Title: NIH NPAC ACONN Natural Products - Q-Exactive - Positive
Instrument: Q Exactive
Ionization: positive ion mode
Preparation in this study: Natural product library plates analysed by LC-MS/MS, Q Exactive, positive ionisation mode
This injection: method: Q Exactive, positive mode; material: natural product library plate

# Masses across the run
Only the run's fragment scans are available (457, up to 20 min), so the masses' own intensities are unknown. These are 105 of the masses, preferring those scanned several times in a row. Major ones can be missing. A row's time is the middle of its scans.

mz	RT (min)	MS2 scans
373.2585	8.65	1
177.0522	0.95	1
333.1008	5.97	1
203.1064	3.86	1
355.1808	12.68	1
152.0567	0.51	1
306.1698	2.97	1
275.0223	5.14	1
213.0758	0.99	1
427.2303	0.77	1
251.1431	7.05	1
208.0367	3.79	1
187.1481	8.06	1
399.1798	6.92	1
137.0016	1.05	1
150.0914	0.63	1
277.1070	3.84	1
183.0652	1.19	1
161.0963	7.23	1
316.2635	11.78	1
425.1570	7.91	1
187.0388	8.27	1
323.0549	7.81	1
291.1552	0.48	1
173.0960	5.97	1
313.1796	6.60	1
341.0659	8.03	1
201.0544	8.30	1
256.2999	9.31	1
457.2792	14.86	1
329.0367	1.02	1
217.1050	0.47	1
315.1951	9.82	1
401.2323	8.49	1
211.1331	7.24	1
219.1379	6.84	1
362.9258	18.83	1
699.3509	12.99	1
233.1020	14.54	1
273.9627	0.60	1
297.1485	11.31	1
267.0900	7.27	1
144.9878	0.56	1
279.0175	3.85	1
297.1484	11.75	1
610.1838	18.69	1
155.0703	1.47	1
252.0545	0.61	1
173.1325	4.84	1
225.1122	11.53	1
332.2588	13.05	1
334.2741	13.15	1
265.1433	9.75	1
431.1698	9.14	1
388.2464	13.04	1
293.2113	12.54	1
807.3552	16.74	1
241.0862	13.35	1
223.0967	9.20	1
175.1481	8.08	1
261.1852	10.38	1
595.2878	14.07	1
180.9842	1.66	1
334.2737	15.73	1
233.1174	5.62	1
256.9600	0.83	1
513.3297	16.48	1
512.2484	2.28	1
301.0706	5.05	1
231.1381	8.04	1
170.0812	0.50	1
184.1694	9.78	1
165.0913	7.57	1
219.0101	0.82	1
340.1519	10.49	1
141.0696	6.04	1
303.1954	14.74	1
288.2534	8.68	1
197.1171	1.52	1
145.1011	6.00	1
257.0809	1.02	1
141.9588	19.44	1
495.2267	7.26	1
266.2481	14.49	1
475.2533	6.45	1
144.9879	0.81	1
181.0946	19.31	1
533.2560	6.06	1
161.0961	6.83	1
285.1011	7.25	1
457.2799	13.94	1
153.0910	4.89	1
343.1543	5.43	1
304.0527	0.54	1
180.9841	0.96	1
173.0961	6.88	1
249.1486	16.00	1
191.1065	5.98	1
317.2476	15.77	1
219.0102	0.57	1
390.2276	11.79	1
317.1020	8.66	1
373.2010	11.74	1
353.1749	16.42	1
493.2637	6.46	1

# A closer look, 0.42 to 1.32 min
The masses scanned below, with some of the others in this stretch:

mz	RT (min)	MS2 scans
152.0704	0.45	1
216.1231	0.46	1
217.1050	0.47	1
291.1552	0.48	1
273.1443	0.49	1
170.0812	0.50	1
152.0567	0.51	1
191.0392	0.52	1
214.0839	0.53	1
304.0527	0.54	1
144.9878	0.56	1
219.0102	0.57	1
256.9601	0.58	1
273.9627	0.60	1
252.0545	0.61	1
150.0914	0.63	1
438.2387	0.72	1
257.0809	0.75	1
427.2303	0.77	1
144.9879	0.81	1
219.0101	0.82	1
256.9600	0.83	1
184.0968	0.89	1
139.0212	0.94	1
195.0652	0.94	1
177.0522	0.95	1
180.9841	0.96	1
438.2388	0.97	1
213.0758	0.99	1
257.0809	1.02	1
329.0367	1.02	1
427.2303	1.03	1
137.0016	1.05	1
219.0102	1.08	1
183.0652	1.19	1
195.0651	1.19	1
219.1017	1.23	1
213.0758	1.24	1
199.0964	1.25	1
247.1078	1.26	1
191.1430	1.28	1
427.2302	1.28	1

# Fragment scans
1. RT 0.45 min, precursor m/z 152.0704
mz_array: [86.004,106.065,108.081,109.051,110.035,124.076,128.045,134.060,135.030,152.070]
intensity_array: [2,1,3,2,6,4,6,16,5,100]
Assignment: The ion is C8H10NO2+.
Peaks:
  m/z 106.065 C7H8N+ (CH2O2 lost)
  m/z 108.081 C7H10N+ (CO2 lost)
  m/z 124.076 C7H10NO+ (CO lost)
  m/z 134.060 C8H8NO+ (H2O lost)
  m/z 152.070 precursor

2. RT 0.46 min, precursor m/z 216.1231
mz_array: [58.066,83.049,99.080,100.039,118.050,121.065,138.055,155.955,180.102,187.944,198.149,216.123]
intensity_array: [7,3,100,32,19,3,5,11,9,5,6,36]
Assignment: Likely formula C10H17NO4 ([M+H]+, ion C10H18NO4+).
Peaks:
  m/z 58.066 C3H8N+ (C7H10O4 lost)
  m/z 99.080 C6H11O+ (C4H7NO3 lost)
  m/z 100.039 C4H6NO2+ (C6H12O2 lost)
  m/z 118.050 C4H8NO3+ (C6H10O lost)
  m/z 138.055 C7H8NO2+
  m/z 180.102 C10H14NO2+ (2 H2O lost)
  m/z 216.123 precursor

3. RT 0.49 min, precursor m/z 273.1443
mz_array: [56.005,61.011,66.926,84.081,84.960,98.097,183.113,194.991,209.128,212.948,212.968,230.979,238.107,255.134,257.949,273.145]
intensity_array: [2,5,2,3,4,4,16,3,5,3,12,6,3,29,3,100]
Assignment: Best ion formula, uncertain: C12H21N2O5+.
Peaks:
  m/z 84.081 C5H10N+ (C7H11NO5 lost)
  m/z 98.097 C6H12N+ (C6H9NO5 lost)
  m/z 183.113 C9H15N2O2+ (C3H6O3 lost)
  m/z 209.128 C11H17N2O2+ (CH2O2 + H2O lost)
  m/z 238.107 C12H16NO4+ (H2O + NH3 lost)
  m/z 255.134 C12H19N2O4+ (H2O lost)
  m/z 273.145 precursor

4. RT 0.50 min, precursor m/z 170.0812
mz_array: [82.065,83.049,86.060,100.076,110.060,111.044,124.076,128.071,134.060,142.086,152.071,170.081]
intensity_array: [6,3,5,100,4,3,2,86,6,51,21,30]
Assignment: Likely formula C8H11NO3 ([M+H]+, ion C8H12NO3+).
Peaks:
  m/z 82.065 C5H8N+ (C3H4O3 lost)
  m/z 86.060 C4H8NO+ (C4H4O2 lost)
  m/z 100.076 C5H10NO+ (C3H2O2 lost)
  m/z 128.071 C6H10NO2+ (C2H2O lost)
  m/z 134.060 C8H8NO+ (2 H2O lost)
  m/z 142.086 C7H12NO2+ (CO lost)
  m/z 152.071 C8H10NO2+ (H2O lost)
  m/z 170.081 precursor

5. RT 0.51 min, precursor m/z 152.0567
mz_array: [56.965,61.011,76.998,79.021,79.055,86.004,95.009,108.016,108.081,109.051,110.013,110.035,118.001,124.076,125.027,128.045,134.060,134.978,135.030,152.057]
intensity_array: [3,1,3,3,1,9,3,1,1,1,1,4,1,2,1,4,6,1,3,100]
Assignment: Best ion formula, uncertain: C5H6N5O+.

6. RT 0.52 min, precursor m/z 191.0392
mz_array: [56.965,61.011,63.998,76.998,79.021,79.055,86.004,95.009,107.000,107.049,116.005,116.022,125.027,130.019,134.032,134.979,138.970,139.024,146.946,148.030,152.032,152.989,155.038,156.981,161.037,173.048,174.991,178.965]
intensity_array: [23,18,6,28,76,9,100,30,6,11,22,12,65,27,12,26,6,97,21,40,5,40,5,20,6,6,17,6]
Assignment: Fragments with one fitting formula: 79.055 C6H7+.

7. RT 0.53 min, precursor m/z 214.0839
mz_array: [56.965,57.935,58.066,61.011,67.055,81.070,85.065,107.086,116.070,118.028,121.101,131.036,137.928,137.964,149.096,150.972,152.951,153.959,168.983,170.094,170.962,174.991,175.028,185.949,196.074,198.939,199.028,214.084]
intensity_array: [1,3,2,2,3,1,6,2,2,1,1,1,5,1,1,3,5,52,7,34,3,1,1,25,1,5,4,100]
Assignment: Precursor loses CO2 to 170.094. Fragments with one fitting formula: 85.065 C5H9O+.

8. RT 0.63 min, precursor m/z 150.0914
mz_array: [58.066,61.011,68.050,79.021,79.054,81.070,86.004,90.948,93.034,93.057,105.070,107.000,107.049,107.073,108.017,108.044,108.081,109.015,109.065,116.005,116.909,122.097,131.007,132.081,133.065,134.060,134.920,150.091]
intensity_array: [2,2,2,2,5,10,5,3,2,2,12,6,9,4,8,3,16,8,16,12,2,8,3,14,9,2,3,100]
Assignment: The ion is C9H12NO+.
Peaks:
  m/z 58.066 C3H8N+ (C6H4O lost)
  m/z 68.050 C4H6N+ (C5H6O lost)
  m/z 79.054 C6H7+ (C3H5NO lost)
  m/z 81.070 C6H9+ (C3H3NO lost)
  m/z 93.034 C6H5O+ (C3H7N lost)
  m/z 93.057 C6H7N+•
  m/z 105.070 C8H9+ (CH3NO lost)
  m/z 107.049 C7H7O+ (C2H5N lost)
  m/z 108.044 C6H6NO+ (C3H6 lost)
  m/z 108.081 C7H10N+ (C2H2O lost)
  m/z 109.065 C7H9O+ (C2H3N lost)
  m/z 122.097 C8H12N+ (CO lost)
  m/z 132.081 C9H10N+ (H2O lost)
  m/z 133.065 C9H9O+ (NH3 lost)
  m/z 134.060 C8H8NO+ (CH4 lost)
  m/z 150.091 precursor

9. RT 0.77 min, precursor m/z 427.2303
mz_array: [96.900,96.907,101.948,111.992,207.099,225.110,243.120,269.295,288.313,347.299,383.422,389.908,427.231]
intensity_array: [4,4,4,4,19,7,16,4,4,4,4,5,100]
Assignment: Best ion formula, uncertain: C20H36NaO8+.
Peaks:
  m/z 207.099 C10H16NaO3+
  m/z 225.110 C10H18NaO4+
  m/z 243.120 C10H20NaO5+ (C10H16O3 lost)
  m/z 427.231 precursor

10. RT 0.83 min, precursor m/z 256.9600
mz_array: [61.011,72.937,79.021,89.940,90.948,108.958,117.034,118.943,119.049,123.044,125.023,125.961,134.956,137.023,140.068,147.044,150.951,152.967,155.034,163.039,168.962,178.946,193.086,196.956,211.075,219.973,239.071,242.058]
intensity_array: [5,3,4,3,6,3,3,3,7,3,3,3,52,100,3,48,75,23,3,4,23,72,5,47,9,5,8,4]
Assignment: Likely inorganic or metal-containing ion. A better scan would help confirm this.

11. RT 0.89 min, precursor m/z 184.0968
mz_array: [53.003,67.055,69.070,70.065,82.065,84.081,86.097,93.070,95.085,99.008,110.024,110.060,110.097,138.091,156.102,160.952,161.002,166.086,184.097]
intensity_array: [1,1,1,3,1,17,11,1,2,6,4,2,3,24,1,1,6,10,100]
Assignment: Tentatively 4-oxo-4-piperidin-1-ylbut-2-enoic acid, O=C(O)C=CC(=O)N1CCCCC1 (C9H13NO3, [M+H]+).
Peaks:
  m/z 69.070 C5H9+ (C4H5NO3 lost)
  m/z 70.065 C4H8N+ (C5H6O3 lost)
  m/z 82.065 C5H8N+ (C4H6O3 lost)
  m/z 84.081 C5H10N+ (C4H4O3 lost)
  m/z 86.097 C5H12N+ (C4H2O3 lost)
  m/z 95.085 C7H11+ (C2H3NO3 lost)
  m/z 99.008 C4H3O3+ (C5H11N lost)
  m/z 110.024 C5H4NO2+ (C4H10O lost)
  m/z 110.060 C6H8NO+ (C3H6O2 lost)
  m/z 110.097 C7H12N+ (C2H2O3 lost)
  m/z 138.091 C8H12NO+ (CH2O2 lost)
  m/z 166.086 C9H12NO2+ (H2O lost)
  m/z 184.097 precursor
Structure candidates for C9H13NO3 [M+H]+, most likely first:
  0.57 4-oxo-4-piperidin-1-ylbut-2-enoic acid, O=C(O)C=CC(=O)N1CCCCC1
  0.43 something else

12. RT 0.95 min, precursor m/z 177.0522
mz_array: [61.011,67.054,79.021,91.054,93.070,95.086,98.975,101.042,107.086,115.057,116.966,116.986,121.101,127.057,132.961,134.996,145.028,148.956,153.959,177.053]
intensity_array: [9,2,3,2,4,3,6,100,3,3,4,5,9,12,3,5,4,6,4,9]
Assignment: The ion is C8H10NaO3+. This ion alone may not settle the call. Much of the strong signal is not assigned to this ion.

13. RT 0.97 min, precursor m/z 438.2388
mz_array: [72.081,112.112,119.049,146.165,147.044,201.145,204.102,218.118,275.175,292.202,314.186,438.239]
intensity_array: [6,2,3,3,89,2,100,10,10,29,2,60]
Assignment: [M+H]+ of C25H31N3O4. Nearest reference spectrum Dicoumaroyl Spermidine, O=C(C=Cc1ccc(O)cc1)NCCCCNCCCNC(=O)C=Cc1ccc(O)cc1; the fit is partial, so an isomer is as likely. Class: Benzene and substituted derivatives.
Peaks:
  m/z 72.081 C4H10N+
  m/z 119.049 C8H7O+
  m/z 146.165 C7H20N3+
  m/z 147.044 C9H7O2+
  m/z 204.102 C12H14NO2+
  m/z 275.175 C16H23N2O2+ (C9H9NO2 lost)
  m/z 292.202 C16H26N3O2+ (C9H6O2 lost)
  m/z 438.239 precursor

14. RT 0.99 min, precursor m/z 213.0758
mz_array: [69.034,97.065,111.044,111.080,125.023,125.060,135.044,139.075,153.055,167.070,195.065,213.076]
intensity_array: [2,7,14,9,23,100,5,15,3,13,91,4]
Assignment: Likely formula C10H12O5 ([M+H]+, ion C10H13O5+). Class: Pyrans.
Peaks:
  m/z 97.065 C6H9O+ (C4H4O4 lost)
  m/z 111.044 C6H7O2+ (C4H6O3 lost)
  m/z 111.080 C7H11O+ (C3H2O4 lost)
  m/z 125.023 C6H5O3+ (C4H8O2 lost)
  m/z 125.060 C7H9O2+ (C3H4O3 lost)
  m/z 135.044 C8H7O2+ (C2H6O3 lost)
  m/z 139.075 C8H11O2+ (C2H2O3 lost)
  m/z 167.070 C9H11O3+ (CH2O2 lost)
  m/z 195.065 C10H11O4+ (H2O lost)
  m/z 213.076 precursor
Structure candidates for C10H12O5 [M+H]+, most likely first:
  0.34 3-(4-methoxy-6-oxopyran-2-yl)butanoic acid, COc1cc(C(C)CC(=O)O)oc(=O)c1
  0.05 3-(4-hydroxy-6-oxopyran-2-yl)pentanoic acid, CCC(CC(=O)O)c1cc(O)cc(=O)o1
  0.05 3-(5-methoxycarbonylfuran-2-yl)butanoic acid, COC(=O)c1ccc(C(C)CC(=O)O)o1
  0.56 something else

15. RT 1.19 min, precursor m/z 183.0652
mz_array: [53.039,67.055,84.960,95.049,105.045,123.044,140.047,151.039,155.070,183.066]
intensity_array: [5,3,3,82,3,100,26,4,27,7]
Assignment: Putatively Syringaldehyde (C9H10O4, [M+H]+): COc1cc(C=O)cc(OC)c1O.
Peaks:
  m/z 53.039 C4H5+ (C5H6O4 lost)
  m/z 67.055 C5H7+ (C4H4O4 lost)
  m/z 95.049 C6H7O+ (C3H4O3 lost)
  m/z 123.044 C7H7O2+ (C2H4O2 lost)
  m/z 140.047 C7H8O3+•
  m/z 155.070 C8H11O3+ (CO lost)
  m/z 183.066 precursor

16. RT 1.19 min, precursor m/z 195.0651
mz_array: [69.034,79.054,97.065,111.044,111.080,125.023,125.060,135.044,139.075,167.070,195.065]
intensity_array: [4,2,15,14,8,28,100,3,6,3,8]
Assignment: The ion is C10H11O4+. Class: Pyrans.
Peaks:
  m/z 97.065 C6H9O+ (C4H2O3 lost)
  m/z 111.044 C6H7O2+ (C4H4O2 lost)
  m/z 111.080 C7H11O+ (C3O3 lost)
  m/z 125.023 C6H5O3+ (C4H6O lost)
  m/z 125.060 C7H9O2+ (C3H2O2 lost)
  m/z 139.075 C8H11O2+ (C2O2 lost)
  m/z 195.065 precursor

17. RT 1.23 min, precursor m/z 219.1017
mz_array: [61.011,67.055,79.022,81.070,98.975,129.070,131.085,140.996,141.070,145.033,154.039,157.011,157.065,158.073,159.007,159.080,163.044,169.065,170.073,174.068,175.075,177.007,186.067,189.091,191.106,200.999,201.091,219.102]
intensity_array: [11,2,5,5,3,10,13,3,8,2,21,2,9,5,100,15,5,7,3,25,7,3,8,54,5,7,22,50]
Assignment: Best ion formula, uncertain: C13H15O3+.

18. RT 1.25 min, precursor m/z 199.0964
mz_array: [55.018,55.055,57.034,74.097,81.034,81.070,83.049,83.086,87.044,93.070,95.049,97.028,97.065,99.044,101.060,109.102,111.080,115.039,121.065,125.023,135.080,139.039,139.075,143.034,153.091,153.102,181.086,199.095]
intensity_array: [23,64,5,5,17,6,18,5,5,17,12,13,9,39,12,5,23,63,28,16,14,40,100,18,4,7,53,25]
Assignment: The ion is C10H15O4+.
Peaks:
  m/z 55.018 C3H3O+ (C7H12O3 lost)
  m/z 55.055 C4H7+ (C6H8O4 lost)
  m/z 57.034 C3H5O+ (C7H10O3 lost)
  m/z 81.034 C5H5O+ (C5H10O3 lost)
  m/z 81.070 C6H9+ (C4H6O4 lost)
  m/z 83.049 C5H7O+ (C5H8O3 lost)
  m/z 83.086 C6H11+ (C4H4O4 lost)
  m/z 87.044 C4H7O2+ (C6H8O2 lost)
  m/z 93.070 C7H9+ (C3H6O4 lost)
  m/z 95.049 C6H7O+ (C4H8O3 lost)
  m/z 97.028 C5H5O2+ (C5H10O2 lost)
  m/z 97.065 C6H9O+ (C4H6O3 lost)
  m/z 99.044 C5H7O2+ (C5H8O2 lost)
  m/z 101.060 C5H9O2+ (C5H6O2 lost)
  m/z 109.102 C8H13+ (C2H2O4 lost)
  m/z 111.080 C7H11O+ (C3H4O3 lost)
  m/z 115.039 C5H7O3+ (C5H8O lost)
  m/z 121.065 C8H9O+ (C2H6O3 lost)
  m/z 125.023 C6H5O3+ (C4H10O lost)
  m/z 135.080 C9H11O+ (CH2O2 + H2O lost)
  m/z 139.039 C7H7O3+ (C3H8O lost)
  m/z 139.075 C8H11O2+ (C2H4O2 lost)
  m/z 143.034 C6H7O4+ (C4H8 lost)
  m/z 153.091 C9H13O2+ (CH2O2 lost)
  m/z 181.086 C10H13O3+ (H2O lost)
  m/z 199.095 precursor

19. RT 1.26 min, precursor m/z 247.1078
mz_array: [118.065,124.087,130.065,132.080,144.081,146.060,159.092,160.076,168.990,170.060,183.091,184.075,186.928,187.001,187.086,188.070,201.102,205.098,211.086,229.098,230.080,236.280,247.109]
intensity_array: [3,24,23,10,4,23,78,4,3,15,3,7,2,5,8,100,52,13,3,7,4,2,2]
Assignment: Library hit: N-Acetyltryptophan; C13H14N2O3; [M+H]+; CC(=O)NC(Cc1c[nH]c2ccccc12)C(=O)O.
Peaks:
  m/z 118.065 C8H8N+ from *c1c[nH]c2ccccc12
  m/z 130.065 C9H8N+ indolylmethyl (quinolinium)
  m/z 132.080 C9H10N+ from *Cc1c[nH]c2ccccc12
  m/z 144.081 C10H10N+ (C3H5NO3 lost)
  m/z 146.060 C9H8NO+ (C4H7NO2 lost)
  m/z 159.092 C10H11N2+ tryptophan immonium
  m/z 160.076 C10H10NO+ (C3H5NO2 lost)
  m/z 170.060 C11H8NO+ (C2H7NO2 lost)
  m/z 183.091 C12H11N2+ (CH2O2 + H2O lost)
  m/z 184.075 C12H10NO+ (CH5NO2 lost)
  m/z 187.086 C11H11N2O+ (C2H4O2 lost)
  m/z 188.070 C11H10NO2+ from *C(Cc1c[nH]c2ccccc12)C(=O)O
  m/z 201.102 C12H13N2O+ (CH2O2 lost)
  m/z 205.098 C11H13N2O2+ (C2H2O lost)
  m/z 211.086 C13H11N2O+ (2 H2O lost)
  m/z 229.098 C13H13N2O2+ (H2O lost)
  m/z 230.080 C13H12NO3+ (NH3 lost)
  m/z 247.109 precursor

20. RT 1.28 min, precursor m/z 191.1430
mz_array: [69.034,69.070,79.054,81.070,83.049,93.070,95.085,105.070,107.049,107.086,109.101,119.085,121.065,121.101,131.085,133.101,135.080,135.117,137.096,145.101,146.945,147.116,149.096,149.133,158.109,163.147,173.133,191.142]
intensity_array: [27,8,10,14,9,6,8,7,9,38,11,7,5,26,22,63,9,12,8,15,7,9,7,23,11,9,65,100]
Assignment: The ion is C13H19O+.
Peaks:
  m/z 69.034 C4H5O+ (C9H14 lost)
  m/z 69.070 C5H9+ (C8H10O lost)
  m/z 79.054 C6H7+ (C7H12O lost)
  m/z 81.070 C6H9+ (C7H10O lost)
  m/z 83.049 C5H7O+ (C8H12 lost)
  m/z 93.070 C7H9+ (C6H10O lost)
  m/z 95.085 C7H11+ (C6H8O lost)
  m/z 105.070 C8H9+ (C5H10O lost)
  m/z 107.049 C7H7O+ (C6H12 lost)
  m/z 107.086 C8H11+ (C5H8O lost)
  m/z 109.101 C8H13+ (C5H6O lost)
  m/z 119.085 C9H11+ (C4H8O lost)
  m/z 121.065 C8H9O+ (C5H10 lost)
  m/z 121.101 C9H13+ (C4H6O lost)
  m/z 131.085 C10H11+ (C3H8O lost)
  m/z 133.101 C10H13+ (C3H6O lost)
  m/z 135.080 C9H11O+ (C4H8 lost)
  m/z 135.117 C10H15+ (C3H4O lost)
  m/z 137.096 C9H13O+ (C4H6 lost)
  m/z 145.101 C11H13+ (C2H6O lost)
  m/z 147.116 C11H15+ (C2H4O lost)
  m/z 149.096 C10H13O+ (C3H6 lost)
  m/z 149.133 C11H17+ (C2H2O lost)
  m/z 158.109 C12H14+•
  m/z 163.147 C12H19+ (CO lost)
  m/z 173.133 C13H17+ (H2O lost)
  m/z 191.142 precursor

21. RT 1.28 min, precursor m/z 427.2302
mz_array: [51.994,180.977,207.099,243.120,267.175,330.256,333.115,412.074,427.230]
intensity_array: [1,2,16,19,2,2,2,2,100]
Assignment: Best ion formula, uncertain: C20H36NaO8+.
Peaks:
  m/z 207.099 C10H16NaO3+
  m/z 243.120 C10H20NaO5+ (C10H16O3 lost)
  m/z 427.230 precursor

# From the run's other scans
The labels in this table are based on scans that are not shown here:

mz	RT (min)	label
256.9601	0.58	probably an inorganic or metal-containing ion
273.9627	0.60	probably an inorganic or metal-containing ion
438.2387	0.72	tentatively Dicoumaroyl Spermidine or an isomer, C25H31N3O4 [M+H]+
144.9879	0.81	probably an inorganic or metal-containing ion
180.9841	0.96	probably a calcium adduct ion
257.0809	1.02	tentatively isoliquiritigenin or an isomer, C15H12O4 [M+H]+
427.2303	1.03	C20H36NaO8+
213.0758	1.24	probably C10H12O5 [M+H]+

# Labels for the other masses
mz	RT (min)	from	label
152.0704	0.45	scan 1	C8H10NO2+
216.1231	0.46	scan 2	probably C10H17NO4 [M+H]+
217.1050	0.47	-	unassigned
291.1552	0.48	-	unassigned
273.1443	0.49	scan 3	tentatively C12H21N2O5+
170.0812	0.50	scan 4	probably C8H11NO3 [M+H]+
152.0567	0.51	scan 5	tentatively C5H6N5O+
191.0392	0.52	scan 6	unassigned
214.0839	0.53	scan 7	unassigned
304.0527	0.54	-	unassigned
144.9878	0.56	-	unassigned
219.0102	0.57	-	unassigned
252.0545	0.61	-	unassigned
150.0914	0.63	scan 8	C9H12NO+
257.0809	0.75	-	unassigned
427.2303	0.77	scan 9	tentatively C20H36NaO8+
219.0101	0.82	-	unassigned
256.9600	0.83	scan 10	probably an inorganic or metal-containing ion
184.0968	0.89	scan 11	tentatively 4-oxo-4-piperidin-1-ylbut-2-enoic acid, C9H13NO3 [M+H]+
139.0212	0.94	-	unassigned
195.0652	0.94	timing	probably [M+H-H2O]+ of the molecule that gives 213.0758 (C10H12O5)
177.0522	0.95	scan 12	probably C8H10NaO3+ (the spectrum may be mixed)
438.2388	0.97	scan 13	tentatively Dicoumaroyl Spermidine or an isomer, C25H31N3O4 [M+H]+
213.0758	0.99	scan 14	probably C10H12O5 [M+H]+
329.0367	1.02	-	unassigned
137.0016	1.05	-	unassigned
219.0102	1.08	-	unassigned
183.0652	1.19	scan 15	putatively Syringaldehyde, C9H10O4 [M+H]+
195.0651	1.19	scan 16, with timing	probably [M+H-H2O]+ of the molecule that gives 213.0758 (C10H12O5)
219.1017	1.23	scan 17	tentatively C13H15O3+
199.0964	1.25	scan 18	C10H15O4+
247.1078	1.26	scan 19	putatively N-Acetyltryptophan, C13H14N2O3 [M+H]+
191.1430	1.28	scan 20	C13H19O+
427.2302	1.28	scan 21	tentatively C20H36NaO8+

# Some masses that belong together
- At 0.99 min, 2 masses probably come from one molecule, C10H12O5: 213.0758 [M+H]+ and 195.0652 [M+H-H2O]+.
- At 1.24 min, 2 masses probably come from one molecule, C10H12O5: 213.0758 [M+H]+ and 195.0651 [M+H-H2O]+.